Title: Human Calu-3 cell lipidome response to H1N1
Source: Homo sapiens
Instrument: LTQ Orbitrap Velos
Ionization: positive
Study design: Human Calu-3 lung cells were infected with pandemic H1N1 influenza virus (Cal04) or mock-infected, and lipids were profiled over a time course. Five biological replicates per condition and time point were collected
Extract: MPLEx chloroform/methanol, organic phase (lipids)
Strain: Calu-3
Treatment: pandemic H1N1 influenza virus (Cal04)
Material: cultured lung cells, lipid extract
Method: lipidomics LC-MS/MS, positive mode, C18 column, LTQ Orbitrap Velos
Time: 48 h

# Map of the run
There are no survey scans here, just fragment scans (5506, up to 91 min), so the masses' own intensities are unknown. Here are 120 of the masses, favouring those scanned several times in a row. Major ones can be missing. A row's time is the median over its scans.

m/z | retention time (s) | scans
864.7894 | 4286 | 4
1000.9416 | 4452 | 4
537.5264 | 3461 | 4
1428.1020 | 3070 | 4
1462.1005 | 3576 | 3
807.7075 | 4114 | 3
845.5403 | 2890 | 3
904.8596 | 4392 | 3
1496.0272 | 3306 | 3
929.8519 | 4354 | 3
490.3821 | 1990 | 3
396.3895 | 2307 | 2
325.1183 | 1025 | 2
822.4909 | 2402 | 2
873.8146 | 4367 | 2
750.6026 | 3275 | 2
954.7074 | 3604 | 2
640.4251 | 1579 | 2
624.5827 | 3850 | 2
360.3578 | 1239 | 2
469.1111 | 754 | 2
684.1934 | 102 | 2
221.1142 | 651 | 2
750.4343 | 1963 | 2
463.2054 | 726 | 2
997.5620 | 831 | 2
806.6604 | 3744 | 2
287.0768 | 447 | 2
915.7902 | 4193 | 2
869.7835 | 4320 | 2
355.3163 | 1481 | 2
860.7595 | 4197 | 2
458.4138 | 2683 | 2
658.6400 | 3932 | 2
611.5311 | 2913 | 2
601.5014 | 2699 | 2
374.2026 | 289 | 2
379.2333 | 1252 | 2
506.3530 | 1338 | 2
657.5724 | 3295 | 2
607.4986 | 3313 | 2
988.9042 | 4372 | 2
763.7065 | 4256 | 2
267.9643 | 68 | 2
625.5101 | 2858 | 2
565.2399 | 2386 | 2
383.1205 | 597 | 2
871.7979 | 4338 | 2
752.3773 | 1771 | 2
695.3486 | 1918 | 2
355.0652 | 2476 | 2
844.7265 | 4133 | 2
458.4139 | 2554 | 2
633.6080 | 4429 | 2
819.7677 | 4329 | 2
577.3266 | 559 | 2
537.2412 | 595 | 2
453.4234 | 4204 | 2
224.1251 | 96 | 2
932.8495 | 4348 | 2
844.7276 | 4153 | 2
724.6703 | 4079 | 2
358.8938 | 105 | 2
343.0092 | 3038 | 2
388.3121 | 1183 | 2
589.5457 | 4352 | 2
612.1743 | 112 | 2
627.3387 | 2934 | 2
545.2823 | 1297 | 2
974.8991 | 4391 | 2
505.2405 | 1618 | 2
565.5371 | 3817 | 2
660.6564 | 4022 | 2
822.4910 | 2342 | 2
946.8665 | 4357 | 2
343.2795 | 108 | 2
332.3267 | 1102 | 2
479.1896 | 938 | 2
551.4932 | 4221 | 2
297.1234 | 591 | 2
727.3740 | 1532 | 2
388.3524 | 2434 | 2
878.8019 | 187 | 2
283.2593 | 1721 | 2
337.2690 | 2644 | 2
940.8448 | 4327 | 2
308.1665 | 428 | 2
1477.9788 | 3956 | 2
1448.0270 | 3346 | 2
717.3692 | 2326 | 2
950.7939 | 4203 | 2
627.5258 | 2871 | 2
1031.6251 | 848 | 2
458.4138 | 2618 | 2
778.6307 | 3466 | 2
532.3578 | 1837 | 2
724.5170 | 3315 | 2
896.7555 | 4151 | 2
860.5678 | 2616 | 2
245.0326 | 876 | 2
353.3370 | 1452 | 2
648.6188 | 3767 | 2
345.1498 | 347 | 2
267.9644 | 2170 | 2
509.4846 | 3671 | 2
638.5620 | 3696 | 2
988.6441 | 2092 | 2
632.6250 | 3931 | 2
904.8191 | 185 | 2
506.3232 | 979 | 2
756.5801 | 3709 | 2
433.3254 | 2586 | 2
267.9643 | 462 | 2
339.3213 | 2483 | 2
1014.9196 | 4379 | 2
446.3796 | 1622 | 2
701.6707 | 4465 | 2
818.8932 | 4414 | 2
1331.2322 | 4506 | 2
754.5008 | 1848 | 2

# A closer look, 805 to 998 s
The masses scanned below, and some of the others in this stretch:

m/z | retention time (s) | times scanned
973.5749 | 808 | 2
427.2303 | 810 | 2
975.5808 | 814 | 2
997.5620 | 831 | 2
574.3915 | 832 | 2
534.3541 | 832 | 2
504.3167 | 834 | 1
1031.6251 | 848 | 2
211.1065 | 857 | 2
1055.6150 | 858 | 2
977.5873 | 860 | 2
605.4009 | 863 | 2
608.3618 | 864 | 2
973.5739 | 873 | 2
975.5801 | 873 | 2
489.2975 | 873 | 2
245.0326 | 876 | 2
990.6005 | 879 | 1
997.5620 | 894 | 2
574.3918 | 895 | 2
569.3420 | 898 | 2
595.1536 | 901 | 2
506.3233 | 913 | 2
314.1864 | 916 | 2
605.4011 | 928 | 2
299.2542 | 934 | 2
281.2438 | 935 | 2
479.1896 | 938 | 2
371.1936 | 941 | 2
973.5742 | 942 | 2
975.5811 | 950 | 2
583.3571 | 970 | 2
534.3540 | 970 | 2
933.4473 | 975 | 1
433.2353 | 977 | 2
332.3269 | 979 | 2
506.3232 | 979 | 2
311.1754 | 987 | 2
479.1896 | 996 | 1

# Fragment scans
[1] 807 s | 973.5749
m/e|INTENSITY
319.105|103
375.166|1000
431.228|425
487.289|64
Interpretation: Ion formula probably C54H82N2NaO12+. This scan alone may not settle the call.
Assigned peaks: 319.105 = C17H16N2NaO3+; 431.228 = C21H35O9+

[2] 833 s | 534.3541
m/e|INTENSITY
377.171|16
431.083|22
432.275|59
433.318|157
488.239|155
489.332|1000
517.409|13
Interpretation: Neutral losses: CH3NO to 489.332. Tentative formulas, best first: C25H54NNaO7P+, score 0.20.

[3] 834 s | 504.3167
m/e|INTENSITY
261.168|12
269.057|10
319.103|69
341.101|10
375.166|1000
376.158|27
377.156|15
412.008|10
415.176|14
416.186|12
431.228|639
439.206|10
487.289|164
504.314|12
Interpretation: Best formula C25H42O9 as [M+NH4]+; not identified further.
Assigned peaks: 319.103 = C13H19O9+ (C12H27N lost); 375.166 = C17H27O9+ (C8H19N lost); 431.228 = C21H35O9+ (C4H11N lost); 487.289 = C25H43O9+ (NH3 lost); 504.314 = C25H46NO9+ (precursor)

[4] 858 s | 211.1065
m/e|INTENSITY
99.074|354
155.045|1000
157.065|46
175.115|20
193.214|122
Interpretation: Neutral losses: C4H8 to 155.045. Low-mass fragments fit 155.045 C6H7N2O3+.

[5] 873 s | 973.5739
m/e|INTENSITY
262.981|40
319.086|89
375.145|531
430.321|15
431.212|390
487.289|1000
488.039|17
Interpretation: Ion formula probably C54H82N2NaO12+.

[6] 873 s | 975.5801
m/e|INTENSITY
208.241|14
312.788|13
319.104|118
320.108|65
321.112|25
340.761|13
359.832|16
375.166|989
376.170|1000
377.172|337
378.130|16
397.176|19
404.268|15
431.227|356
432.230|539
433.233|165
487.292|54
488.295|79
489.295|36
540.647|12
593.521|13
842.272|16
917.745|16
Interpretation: Ion formula probably C54H82N2NaO12+. What was isolated is the M+2 isotope of that ion.

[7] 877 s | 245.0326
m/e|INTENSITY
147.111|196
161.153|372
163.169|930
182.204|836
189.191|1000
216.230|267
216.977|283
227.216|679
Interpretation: Likely calcium adduct ion: CaC8H13O6+. This scan alone may not settle the call.

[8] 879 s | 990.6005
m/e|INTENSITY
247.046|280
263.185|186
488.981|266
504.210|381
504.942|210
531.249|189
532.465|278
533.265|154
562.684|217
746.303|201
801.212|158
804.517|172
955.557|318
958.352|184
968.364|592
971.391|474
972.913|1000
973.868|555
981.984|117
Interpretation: Ion formula probably C54H85N3NaO12+. Another ion of the same compound would help confirm this. Some main peaks are unassigned, so the spectrum may be mixed.

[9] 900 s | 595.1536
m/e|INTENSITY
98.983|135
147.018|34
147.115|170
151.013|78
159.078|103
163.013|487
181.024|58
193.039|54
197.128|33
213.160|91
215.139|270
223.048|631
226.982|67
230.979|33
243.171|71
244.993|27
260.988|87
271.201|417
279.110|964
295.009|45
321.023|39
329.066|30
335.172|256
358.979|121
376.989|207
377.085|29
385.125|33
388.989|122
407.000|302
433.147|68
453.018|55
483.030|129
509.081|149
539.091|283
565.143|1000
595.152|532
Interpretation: Neutral losses: CH2O to 565.143, C4H8 to 539.091.

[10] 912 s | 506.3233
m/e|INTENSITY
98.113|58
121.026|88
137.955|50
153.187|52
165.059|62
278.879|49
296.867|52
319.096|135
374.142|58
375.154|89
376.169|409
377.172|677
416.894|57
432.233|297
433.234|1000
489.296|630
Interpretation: Neutral losses: NH3 to 489.296. Tentative formulas, best first: C27H44N3O6+, score 0.53; C30H45NNaO4+, score 0.08. Assuming C27H44N3O6+: fragment formulas: 489.296 C27H41N2O6+, 433.234 C23H33N2O6+, 377.172 C19H25N2O6+.

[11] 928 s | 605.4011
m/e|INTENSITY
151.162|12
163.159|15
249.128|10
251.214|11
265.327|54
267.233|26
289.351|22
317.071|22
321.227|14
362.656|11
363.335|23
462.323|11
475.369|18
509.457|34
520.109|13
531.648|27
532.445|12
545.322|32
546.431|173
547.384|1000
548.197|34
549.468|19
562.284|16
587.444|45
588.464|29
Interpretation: Tentative formulas, best first: C30H57N2O10+, score 0.10.

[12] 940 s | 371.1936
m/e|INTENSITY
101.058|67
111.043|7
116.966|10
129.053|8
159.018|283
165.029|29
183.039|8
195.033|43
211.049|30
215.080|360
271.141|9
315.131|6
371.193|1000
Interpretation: Reads as metal adduct ion.

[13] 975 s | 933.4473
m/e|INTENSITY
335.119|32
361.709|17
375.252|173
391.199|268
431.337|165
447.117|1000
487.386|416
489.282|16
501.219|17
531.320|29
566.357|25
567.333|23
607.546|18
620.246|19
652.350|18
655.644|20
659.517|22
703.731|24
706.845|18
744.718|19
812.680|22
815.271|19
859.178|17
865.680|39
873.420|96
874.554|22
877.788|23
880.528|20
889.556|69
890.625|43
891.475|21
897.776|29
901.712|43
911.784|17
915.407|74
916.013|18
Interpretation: Ion formula probably C46H70NaO18+.
Assigned peaks: 431.337 = C24H47O6+; 873.420 = C44H66NaO16+ (C2H4O2 lost)

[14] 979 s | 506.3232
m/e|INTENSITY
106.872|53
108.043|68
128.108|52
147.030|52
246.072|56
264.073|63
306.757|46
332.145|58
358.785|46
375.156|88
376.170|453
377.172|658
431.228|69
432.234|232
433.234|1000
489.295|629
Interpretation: Neutral losses: NH3 to 489.295. Tentative formulas, best first: C27H44N3O6+, score 0.68. Assuming C27H44N3O6+: assigned ions: 489.295 C27H41N2O6+, 433.234 C23H33N2O6+, 377.172 C19H25N2O6+, 246.072 C8H12N3O6+.

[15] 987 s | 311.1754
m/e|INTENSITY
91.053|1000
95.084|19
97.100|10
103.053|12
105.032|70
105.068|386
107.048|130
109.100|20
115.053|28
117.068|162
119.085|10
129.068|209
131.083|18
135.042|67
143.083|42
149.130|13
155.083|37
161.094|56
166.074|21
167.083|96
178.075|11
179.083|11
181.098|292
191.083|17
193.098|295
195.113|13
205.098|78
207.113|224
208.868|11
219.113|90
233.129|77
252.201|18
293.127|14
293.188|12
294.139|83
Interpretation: Ion formula probably C19H23N2O2+. This scan alone may not settle the call.

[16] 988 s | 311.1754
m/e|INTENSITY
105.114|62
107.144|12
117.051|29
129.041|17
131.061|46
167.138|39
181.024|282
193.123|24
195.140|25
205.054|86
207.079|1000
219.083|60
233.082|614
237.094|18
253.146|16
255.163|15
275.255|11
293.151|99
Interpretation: Ion formula probably C19H23N2O2+.
Assigned peaks: 131.061 = C8H7N2+ (C11H16O2 lost); 207.079 = C15H11O+ (C4H12N2O lost)

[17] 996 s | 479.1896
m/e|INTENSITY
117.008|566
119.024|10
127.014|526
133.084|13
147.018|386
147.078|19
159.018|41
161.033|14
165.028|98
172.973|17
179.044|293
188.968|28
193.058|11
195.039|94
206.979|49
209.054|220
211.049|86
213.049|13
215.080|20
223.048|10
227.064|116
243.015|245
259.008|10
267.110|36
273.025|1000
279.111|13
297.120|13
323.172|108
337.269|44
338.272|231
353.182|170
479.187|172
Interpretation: Likely calcium adduct ion: CaC18H35N2O10+.

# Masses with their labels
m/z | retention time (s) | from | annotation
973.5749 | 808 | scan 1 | tentatively C54H82N2NaO12+
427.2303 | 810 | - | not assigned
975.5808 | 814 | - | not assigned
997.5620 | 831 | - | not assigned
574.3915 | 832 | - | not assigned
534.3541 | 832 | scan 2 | not assigned
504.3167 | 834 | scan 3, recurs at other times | probably C25H42O9 [M+NH4]+ (perhaps background, or a peak's tail)
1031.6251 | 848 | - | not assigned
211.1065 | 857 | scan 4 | not assigned
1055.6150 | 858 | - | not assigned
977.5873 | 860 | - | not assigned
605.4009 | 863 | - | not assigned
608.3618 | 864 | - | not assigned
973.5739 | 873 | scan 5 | tentatively C54H82N2NaO12+
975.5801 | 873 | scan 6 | perhaps an isotope peak of C54H82N2NaO12+
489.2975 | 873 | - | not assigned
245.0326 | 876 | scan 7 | probably a calcium adduct ion
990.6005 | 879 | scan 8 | tentatively C54H85N3NaO12+ (the spectrum may be mixed)
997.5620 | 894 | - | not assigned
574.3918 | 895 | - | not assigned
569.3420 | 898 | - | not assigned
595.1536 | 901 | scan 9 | not assigned
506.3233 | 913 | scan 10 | not assigned
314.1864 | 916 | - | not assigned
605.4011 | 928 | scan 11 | not assigned
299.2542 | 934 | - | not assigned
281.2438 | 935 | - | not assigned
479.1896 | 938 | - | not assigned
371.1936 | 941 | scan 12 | probably a metal adduct ion
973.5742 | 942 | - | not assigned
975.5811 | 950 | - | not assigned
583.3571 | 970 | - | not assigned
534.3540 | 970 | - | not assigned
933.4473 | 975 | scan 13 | tentatively C46H70NaO18+
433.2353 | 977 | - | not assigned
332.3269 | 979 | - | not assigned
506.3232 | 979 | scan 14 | not assigned
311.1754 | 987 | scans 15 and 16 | tentatively C19H23N2O2+
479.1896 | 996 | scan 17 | probably a calcium adduct ion